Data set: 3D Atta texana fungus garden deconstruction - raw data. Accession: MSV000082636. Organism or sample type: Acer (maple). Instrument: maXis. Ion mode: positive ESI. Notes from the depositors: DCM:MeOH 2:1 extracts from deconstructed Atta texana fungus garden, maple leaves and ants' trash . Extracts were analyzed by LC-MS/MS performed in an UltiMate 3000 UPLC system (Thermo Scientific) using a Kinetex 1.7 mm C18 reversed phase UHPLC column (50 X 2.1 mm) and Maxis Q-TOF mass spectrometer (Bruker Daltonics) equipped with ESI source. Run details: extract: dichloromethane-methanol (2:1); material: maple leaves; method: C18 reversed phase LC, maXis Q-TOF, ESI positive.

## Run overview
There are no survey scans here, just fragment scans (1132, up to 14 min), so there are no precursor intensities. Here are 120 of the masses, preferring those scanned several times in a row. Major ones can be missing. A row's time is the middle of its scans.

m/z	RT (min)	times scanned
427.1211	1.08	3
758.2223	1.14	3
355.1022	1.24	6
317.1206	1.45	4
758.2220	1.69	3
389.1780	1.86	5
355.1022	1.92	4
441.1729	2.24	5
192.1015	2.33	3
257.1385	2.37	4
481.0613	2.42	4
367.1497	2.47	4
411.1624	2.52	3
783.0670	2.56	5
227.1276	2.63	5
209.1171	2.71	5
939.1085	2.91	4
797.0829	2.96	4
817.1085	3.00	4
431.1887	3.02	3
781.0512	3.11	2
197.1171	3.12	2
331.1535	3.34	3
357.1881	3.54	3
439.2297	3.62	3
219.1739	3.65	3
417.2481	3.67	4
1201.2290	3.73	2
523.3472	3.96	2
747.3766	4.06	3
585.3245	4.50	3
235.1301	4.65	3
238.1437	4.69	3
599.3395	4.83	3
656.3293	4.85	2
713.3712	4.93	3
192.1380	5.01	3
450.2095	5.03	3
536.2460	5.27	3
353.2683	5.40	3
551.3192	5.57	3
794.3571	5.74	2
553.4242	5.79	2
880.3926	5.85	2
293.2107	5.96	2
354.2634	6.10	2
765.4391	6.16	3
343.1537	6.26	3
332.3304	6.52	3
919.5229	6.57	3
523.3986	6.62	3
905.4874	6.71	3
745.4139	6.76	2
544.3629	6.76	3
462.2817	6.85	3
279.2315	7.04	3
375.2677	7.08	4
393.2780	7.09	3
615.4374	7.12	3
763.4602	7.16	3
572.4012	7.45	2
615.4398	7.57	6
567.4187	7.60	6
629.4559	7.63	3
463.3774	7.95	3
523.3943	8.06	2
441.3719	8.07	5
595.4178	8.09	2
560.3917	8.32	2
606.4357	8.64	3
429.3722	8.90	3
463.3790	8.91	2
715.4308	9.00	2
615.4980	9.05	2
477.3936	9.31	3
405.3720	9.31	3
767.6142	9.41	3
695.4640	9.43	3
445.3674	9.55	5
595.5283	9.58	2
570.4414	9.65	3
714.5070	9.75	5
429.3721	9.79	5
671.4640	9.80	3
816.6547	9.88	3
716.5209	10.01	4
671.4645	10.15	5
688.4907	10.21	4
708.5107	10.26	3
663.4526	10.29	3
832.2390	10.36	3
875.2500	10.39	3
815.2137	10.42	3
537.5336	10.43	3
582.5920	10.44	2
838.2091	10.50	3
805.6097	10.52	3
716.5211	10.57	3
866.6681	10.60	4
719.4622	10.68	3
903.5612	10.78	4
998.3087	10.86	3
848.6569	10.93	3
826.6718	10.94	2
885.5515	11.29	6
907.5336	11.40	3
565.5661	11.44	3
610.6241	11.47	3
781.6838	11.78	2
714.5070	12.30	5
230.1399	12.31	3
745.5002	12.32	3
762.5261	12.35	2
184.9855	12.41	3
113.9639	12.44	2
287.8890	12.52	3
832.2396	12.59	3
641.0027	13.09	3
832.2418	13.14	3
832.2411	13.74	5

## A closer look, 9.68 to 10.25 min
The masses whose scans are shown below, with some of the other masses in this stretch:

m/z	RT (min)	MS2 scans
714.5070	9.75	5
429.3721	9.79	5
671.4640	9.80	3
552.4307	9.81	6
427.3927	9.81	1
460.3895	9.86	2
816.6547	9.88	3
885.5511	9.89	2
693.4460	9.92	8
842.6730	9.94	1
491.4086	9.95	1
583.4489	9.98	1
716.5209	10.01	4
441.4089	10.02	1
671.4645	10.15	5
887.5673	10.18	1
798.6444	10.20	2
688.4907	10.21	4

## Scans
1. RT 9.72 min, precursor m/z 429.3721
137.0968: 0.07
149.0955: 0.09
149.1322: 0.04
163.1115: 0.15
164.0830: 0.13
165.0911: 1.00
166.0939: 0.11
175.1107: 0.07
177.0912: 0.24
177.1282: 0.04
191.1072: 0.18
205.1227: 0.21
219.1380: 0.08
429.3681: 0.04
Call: Ion C29H49O2+, likely [M+H]+ of C29H48O2; structure open. Likely class: Prenol lipids.
Peaks:
- 137.0968 C9H13O+
- 149.0955 C10H13O+
- 149.1322 C11H17+
- 163.1115 C11H15O+
- 164.0830 C10H12O2+•
- 165.0911 C10H13O2+
- 175.1107 C12H15O+
- 177.0912 C11H13O2+
- 177.1282 C12H17O+
- 191.1072 C12H15O2+
- 205.1227 C13H17O2+
- 219.1380 C14H19O2+
- 429.3681 C29H49O2+ (precursor)

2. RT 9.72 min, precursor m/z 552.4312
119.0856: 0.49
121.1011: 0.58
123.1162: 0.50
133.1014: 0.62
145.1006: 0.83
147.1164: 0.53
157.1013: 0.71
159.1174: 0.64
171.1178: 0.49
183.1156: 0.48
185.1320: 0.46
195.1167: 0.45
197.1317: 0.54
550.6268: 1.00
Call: By mass alone: 159.1174 C12H15+, 157.1013 C12H13+, 147.1164 C11H15+, 145.1006 C11H13+, 133.1014 C10H13+, 123.1162 C9H15+, 121.1011 C9H13+, 119.0856 C9H11+. No formula scored well. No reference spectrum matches.

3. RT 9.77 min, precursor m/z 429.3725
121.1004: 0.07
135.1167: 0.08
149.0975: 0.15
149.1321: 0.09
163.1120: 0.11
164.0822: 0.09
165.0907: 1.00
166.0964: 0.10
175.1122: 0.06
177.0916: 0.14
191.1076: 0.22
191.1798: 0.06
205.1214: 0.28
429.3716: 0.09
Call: The ion is C29H49O2+. Likely class: Prenol lipids.
Structure candidates for C29H48O2 [M+H]+, most likely first:
- Cc1c(C)c2c(c(C)c1O)CCC(C)(C=CCC(C)CCCC(C)CCCC(C)C)O2 26%
- something else 74%
Peaks:
- 121.1004 C9H13+
- 135.1167 C10H15+
- 149.1321 C11H17+
- 163.1120 C11H15O+
- 165.0907 C10H13O2+
- 175.1122 C12H15O+
- 177.0916 C11H13O2+
- 191.1798 C14H23+
- 205.1214 C13H17O2+
- 429.3716 C29H49O2+ (precursor)

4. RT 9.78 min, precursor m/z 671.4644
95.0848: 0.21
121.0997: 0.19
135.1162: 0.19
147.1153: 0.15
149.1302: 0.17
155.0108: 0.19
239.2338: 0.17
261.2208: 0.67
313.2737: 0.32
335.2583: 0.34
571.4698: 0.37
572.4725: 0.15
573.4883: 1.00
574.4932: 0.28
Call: [M+H]+ of PA 34:3, C37H67O8P.
Peaks:
- 95.0848 C7H11+
- 135.1162 C10H15+
- 155.0108 C3H8O5P+
- 261.2208 C18H29O+
- 313.2737 C19H37O3+
- 335.2583 C21H35O3+
- 571.4698 C37H63O4+
- 573.4883 C37H65O4+

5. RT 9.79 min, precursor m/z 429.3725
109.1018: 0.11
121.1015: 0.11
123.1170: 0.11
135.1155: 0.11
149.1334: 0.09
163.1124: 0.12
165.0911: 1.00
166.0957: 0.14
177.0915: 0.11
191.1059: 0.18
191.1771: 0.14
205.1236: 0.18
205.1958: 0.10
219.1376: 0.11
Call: The ion is C29H49O2+.
Peaks:
- 109.1018 C8H13+
- 121.1015 C9H13+
- 123.1170 C9H15+
- 163.1124 C11H15O+
- 165.0911 C10H13O2+
- 177.0915 C11H13O2+
- 191.1059 C12H15O2+
- 205.1958 C15H25+
- 219.1376 C14H19O2+

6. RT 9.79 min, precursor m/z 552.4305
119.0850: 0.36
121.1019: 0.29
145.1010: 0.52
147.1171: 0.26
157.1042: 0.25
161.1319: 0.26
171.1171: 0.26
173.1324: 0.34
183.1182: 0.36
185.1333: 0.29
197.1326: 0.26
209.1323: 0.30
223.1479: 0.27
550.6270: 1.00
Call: By mass alone: 173.1324 C13H17+, 171.1171 C13H15+, 161.1319 C12H17+, 147.1171 C11H15+, 145.1010 C11H13+, 121.1019 C9H13+, 119.0850 C9H11+. No formula scored well. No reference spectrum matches.

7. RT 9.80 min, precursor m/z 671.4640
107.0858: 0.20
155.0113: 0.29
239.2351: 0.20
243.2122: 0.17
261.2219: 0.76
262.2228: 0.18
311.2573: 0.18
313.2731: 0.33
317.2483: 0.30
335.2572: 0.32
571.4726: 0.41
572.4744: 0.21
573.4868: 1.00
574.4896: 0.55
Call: [M+H]+ of PA 34:3, C37H67O8P.
Peaks:
- 107.0858 C8H11+
- 261.2219 C18H29O+
- 311.2573 C19H35O3+
- 313.2731 C19H37O3+
- 317.2483 C21H33O2+
- 335.2572 C21H35O3+
- 571.4726 C37H63O4+
- 573.4868 C37H65O4+

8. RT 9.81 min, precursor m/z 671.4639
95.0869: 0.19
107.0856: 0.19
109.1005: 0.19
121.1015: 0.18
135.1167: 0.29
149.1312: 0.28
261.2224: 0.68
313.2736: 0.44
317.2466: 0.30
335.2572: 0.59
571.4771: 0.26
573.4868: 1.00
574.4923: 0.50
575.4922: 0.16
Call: Ion C37H68O8P+, likely [M+H]+ of C37H67O8P; structure open. Likely class: Glycerophospholipids.
Peaks:
- 107.0856 C8H11+
- 109.1005 C8H13+
- 121.1015 C9H13+
- 135.1167 C10H15+
- 261.2224 C18H29O+
- 313.2736 C19H37O3+
- 317.2466 C21H33O2+
- 335.2572 C21H35O3+
- 573.4868 C37H65O4+
- 574.4923 C37H66O4+•

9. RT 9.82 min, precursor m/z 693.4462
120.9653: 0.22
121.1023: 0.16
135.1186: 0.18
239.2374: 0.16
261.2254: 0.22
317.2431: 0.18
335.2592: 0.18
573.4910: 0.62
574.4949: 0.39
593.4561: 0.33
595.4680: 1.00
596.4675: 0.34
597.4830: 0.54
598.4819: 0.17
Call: Likely the lipid PA 34:3 (C37H67O8P, [M+Na]+).
Peaks:
- 239.2374 C16H31O+
- 335.2592 C21H35O3+
- 595.4680 C37H64NaO4+
- 597.4830 C37H66NaO4+

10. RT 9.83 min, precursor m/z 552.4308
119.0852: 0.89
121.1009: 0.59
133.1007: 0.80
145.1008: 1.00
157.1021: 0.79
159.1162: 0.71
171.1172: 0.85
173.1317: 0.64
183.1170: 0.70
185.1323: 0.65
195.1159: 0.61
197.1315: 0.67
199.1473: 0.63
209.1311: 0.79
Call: By mass alone: 173.1317 C13H17+, 171.1172 C13H15+, 159.1162 C12H15+, 145.1008 C11H13+, 133.1007 C10H13+, 121.1009 C9H13+, 119.0852 C9H11+. No formula scored well. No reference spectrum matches.

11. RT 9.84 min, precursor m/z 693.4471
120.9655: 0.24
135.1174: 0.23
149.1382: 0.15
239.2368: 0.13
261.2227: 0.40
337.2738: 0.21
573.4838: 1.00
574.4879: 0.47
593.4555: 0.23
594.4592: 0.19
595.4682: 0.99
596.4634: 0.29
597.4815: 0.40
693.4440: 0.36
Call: [M+Na]+ of PA 34:3, C37H67O8P.
Peaks:
- 135.1174 C10H15+
- 239.2368 C16H31O+
- 337.2738 C21H37O3+
- 573.4838 C35H66NaO4+
- 595.4682 C37H64NaO4+
- 693.4440 C37H67NaO8P+ (precursor)

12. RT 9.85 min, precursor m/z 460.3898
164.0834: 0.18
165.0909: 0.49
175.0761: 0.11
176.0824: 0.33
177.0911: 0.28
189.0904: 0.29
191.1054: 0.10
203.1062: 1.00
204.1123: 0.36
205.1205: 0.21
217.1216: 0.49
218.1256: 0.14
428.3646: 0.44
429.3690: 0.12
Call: Mass differences fit CH4O to 428.3646. Ranked ion formulas (unconfirmed): C28H50N3O2+, score 0.30. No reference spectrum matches.

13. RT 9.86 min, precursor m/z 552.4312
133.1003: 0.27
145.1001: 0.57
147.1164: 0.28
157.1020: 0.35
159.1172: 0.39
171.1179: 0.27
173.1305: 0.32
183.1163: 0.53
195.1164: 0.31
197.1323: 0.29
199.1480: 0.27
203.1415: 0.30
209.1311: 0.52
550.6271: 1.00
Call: By mass alone: 159.1172 C12H15+, 147.1164 C11H15+, 133.1003 C10H13+. No formula scored well. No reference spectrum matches.

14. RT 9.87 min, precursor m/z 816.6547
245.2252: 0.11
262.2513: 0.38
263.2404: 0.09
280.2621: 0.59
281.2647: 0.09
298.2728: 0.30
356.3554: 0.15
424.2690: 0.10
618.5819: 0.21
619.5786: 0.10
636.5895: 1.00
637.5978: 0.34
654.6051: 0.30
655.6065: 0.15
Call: Tentatively the lipid HexCer 40:1;O4 (C46H89NO10, [M+H]+).
Peaks:
- 245.2252 C18H29+
- 280.2621 C18H34NO+
- 298.2728 C18H36NO2+
- 424.2690 C23H38NO6+
- 618.5819 C40H76NO3+
- 619.5786 C44H75O+
- 636.5895 C40H78NO4+
- 654.6051 C40H80NO5+

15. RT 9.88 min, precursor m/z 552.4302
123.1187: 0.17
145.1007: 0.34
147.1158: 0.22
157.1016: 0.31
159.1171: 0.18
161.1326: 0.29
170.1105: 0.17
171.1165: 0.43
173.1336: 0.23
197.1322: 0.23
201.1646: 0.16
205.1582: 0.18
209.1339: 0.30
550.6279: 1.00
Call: By mass alone: 171.1165 C13H15+, 161.1326 C12H17+, 159.1171 C12H15+, 157.1016 C12H13+, 145.1007 C11H13+. No formula scored well. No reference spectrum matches.

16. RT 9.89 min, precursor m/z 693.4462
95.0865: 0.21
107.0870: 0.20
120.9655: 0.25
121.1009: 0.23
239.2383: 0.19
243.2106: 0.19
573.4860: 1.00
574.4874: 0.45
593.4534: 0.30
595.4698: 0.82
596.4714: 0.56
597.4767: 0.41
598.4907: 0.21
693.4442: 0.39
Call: Likely the lipid PA 34:3 (C37H67O8P, [M+Na]+).
Peaks:
- 95.0865 C7H11+
- 121.1009 C9H13+
- 243.2106 C18H27+
- 573.4860 C35H66NaO4+
- 595.4698 C37H64NaO4+
- 598.4907 C37H67NaO4+•

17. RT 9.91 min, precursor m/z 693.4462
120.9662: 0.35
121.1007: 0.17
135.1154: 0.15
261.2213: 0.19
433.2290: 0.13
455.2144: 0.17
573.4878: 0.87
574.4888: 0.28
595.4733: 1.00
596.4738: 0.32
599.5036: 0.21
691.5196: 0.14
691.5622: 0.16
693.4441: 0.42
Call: Best ion formula, uncertain: C37H67NaO8P+. Another ion of the same compound would help confirm this.

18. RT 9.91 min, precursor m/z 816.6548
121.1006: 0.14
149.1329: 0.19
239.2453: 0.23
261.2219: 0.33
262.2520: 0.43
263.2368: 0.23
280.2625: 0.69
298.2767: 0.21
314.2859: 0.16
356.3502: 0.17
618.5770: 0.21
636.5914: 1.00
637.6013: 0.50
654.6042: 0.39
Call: Ion C46H90NO10+, likely [M+H]+ of C46H89NO10; structure open. Likely class: Sphingolipids.
Peaks:
- 121.1006 C9H13+
- 149.1329 C11H17+
- 261.2219 C18H29O+
- 262.2520 C18H32N+
- 263.2368 C18H31O+
- 280.2625 C18H34NO+
- 636.5914 C40H78NO4+
- 654.6042 C40H80NO5+

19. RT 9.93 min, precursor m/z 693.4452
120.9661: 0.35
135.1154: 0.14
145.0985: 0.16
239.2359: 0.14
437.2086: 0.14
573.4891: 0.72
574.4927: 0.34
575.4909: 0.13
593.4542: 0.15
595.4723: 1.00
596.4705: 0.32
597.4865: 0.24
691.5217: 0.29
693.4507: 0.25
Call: The ion is C37H67NaO8P+. Another ion of the same compound would help confirm this.

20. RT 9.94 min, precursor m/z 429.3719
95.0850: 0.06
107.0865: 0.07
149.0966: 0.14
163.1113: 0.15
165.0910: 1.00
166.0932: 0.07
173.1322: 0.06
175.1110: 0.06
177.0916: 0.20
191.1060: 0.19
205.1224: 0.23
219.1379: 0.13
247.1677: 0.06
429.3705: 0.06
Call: The ion is C29H49O2+. Likely class: Prenol lipids.
Peaks:
- 95.0850 C7H11+
- 107.0865 C8H11+
- 149.0966 C10H13O+
- 163.1113 C11H15O+
- 165.0910 C10H13O2+
- 173.1322 C13H17+
- 175.1110 C12H15O+
- 177.0916 C11H13O2+
- 191.1060 C12H15O2+
- 205.1224 C13H17O2+
- 219.1379 C14H19O2+
- 429.3705 C29H49O2+ (precursor)

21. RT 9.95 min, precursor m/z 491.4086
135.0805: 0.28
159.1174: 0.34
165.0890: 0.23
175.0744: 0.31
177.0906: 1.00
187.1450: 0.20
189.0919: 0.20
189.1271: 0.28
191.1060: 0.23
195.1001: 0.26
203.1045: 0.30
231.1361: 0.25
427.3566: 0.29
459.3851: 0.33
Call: The ion is C31H55O4+.
Peaks:
- 135.0805 C9H11O+
- 159.1174 C12H15+
- 175.0744 C11H11O2+
- 177.0906 C11H13O2+
- 189.1271 C13H17O+
- 191.1060 C12H15O2+
- 427.3566 C29H47O2+
- 459.3851 C30H51O3+

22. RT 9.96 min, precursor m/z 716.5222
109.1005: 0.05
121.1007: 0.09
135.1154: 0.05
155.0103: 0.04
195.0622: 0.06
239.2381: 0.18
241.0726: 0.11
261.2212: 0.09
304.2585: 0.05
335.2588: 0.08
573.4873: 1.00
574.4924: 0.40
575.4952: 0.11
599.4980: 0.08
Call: [M+NH4]+ of C39H71O8P; a weak lead is CCC=CCC=CCC=CCCCCCCCC(=O)OC(COC(=O)CCCCCCCCCCCCCCC)COP(=O)(O)OCC or something close to it. Likely class: Glycerophospholipids.
Peaks:
- 109.1005 C8H13+
- 121.1007 C9H13+
- 155.0103 C3H8O5P+
- 241.0726 C14H11NO3+•
- 261.2212 C18H29O+
- 335.2588 C21H35O3+
- 573.4873 C37H65O4+

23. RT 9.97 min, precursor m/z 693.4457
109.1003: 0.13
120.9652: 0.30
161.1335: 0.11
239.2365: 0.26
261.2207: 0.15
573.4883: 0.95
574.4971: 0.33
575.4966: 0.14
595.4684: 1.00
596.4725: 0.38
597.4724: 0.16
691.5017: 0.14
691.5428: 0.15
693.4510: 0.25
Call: [M+Na]+ of PA 34:3, C37H67O8P.

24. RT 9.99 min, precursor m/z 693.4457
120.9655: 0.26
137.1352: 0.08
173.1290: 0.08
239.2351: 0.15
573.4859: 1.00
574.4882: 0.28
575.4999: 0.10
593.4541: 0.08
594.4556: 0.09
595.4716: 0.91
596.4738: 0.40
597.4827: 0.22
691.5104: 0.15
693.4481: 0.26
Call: [M+Na]+ of PA 34:3, C37H67O8P.
Peaks:
- 573.4859 C35H66NaO4+
- 595.4716 C37H64NaO4+
- 597.4827 C37H66NaO4+
- 693.4481 C37H67NaO8P+ (precursor)

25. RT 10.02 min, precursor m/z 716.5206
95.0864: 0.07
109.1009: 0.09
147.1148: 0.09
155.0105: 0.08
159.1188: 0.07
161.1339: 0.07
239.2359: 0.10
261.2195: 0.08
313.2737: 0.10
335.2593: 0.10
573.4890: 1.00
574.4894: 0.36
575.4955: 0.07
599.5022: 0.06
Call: [M+NH4]+ of C39H71O8P; a weak lead is CCC=CCC=CCC=CCCCCCCCC(=O)OC(COC(=O)CCCCCCCCCCCCCCC)COP(=O)(O)OCC or something close to it. Likely class: Glycerophospholipids.
Peaks:
- 95.0864 C7H11+
- 109.1009 C8H13+
- 155.0105 C3H8O5P+
- 239.2359 C16H31O+
- 313.2737 C19H37O3+
- 335.2593 C21H35O3+
- 573.4890 C37H65O4+

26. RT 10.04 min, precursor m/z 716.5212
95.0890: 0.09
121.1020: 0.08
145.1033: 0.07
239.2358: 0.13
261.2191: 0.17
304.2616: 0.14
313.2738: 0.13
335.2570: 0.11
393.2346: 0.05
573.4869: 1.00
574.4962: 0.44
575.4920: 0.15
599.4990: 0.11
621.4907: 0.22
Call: The ion is C39H75NO8P+. Likely class: Glycerophospholipids.
Peaks:
- 121.1020 C9H13+
- 239.2358 C16H31O+
- 313.2738 C19H37O3+
- 335.2570 C21H35O3+
- 573.4869 C37H65O4+
- 574.4962 C33H69NO4P+
- 621.4907 C37H68NO4P+•

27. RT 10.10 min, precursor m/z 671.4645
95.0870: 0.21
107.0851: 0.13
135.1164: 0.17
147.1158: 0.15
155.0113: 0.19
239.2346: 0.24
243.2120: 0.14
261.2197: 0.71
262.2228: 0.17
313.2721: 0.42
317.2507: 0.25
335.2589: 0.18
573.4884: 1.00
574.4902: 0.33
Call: Tentatively the lipid PA 34:3 (C37H67O8P, [M+H]+). Another ion of the same compound would help confirm this.
Peaks:
- 107.0851 C8H11+
- 135.1164 C10H15+
- 147.1158 C11H15+
- 155.0113 C3H8O5P+
- 313.2721 C19H37O3+
- 335.2589 C21H35O3+
- 573.4884 C37H65O4+

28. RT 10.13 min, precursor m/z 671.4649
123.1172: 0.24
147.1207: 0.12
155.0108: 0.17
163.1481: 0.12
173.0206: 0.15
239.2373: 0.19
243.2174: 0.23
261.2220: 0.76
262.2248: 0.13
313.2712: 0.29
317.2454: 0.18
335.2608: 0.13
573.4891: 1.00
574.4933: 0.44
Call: Ion C37H68O8P+, likely [M+H]+ of C37H67O8P; structure open. Likely class: Glycerophospholipids.
Peaks:
- 123.1172 C9H15+
- 155.0108 C3H8O5P+
- 163.1481 C12H19+
- 173.0206 C3H10O6P+
- 239.2373 C16H31O+
- 261.2220 C18H29O+
- 573.4891 C37H65O4+

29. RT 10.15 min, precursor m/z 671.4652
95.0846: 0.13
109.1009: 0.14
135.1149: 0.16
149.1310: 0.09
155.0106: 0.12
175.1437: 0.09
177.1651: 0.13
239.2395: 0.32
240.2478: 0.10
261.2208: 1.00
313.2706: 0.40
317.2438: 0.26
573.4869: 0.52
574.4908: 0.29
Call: Best ion formula, uncertain: C37H68O8P+. Another ion of the same compound would help confirm this.
Peaks:
- 95.0846 C7H11+
- 109.1009 C8H13+
- 155.0106 C3H8O5P+
- 261.2208 C18H29O+
- 573.4869 C37H65O4+

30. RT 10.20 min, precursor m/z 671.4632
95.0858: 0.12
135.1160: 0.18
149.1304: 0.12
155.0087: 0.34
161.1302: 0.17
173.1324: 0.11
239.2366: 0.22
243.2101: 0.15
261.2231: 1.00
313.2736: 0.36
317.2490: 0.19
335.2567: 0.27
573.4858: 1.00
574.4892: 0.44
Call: Ion C37H68O8P+, likely [M+H]+ of C37H67O8P; structure open. Likely class: Glycerophospholipids.
Peaks:
- 95.0858 C7H11+
- 135.1160 C10H15+
- 173.1324 C13H17+
- 239.2366 C16H31O+
- 243.2101 C18H27+
- 313.2736 C19H37O3+
- 317.2490 C21H33O2+
- 335.2567 C21H35O3+
- 573.4858 C37H65O4+

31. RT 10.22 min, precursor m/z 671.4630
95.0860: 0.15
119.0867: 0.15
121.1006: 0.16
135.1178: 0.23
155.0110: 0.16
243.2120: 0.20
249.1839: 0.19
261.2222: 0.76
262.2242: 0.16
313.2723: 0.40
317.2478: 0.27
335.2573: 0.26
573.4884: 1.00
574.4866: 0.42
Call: Ion C37H68O8P+, likely [M+H]+ of C37H67O8P; structure open. Likely class: Glycerophospholipids.
Peaks:
- 95.0860 C7H11+
- 121.1006 C9H13+
- 155.0110 C3H8O5P+
- 249.1839 C16H25O2+
- 261.2222 C18H29O+
- 313.2723 C19H37O3+
- 317.2478 C21H33O2+
- 335.2573 C21H35O3+
- 573.4884 C37H65O4+

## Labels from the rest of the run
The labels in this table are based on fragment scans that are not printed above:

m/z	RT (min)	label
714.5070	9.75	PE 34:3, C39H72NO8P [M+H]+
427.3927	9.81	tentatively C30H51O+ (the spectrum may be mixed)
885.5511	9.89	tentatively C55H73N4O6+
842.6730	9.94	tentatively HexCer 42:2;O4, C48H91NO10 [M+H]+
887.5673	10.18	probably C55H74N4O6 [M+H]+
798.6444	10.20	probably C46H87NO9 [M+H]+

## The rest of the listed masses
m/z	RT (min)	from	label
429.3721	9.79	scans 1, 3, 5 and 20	probably C29H48O2 [M+H]+
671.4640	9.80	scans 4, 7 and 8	PA 34:3, C37H67O8P [M+H]+
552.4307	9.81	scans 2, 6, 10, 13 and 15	unknown
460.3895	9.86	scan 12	unknown
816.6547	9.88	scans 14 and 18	tentatively HexCer 40:1;O4, C46H89NO10 [M+H]+
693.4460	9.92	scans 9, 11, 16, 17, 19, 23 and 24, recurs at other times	likely PA 34:3, C37H67O8P [M+Na]+ (perhaps background, or a peak's tail)
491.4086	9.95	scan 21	C31H55O4+
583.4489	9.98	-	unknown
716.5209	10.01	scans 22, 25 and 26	tentatively CCC=CCC=CCC=CCCCCCCCC(=O)OC(COC(=O)CCCCCCCCCCCCCCC)COP(=O)(O)OCC or an isomer, C39H71O8P [M+NH4]+
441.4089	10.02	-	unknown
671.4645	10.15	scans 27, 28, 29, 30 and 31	tentatively PA 34:3, C37H67O8P [M+H]+
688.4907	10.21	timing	probably [M+NH4]+ of the molecule that gives 671.4645 (tentatively PA 34:3)

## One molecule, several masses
- At 10.15 min, 2 masses probably come from one molecule, tentatively PA 34:3 (C37H67O8P): 671.4645 [M+H]+ and 688.4907 [M+NH4]+.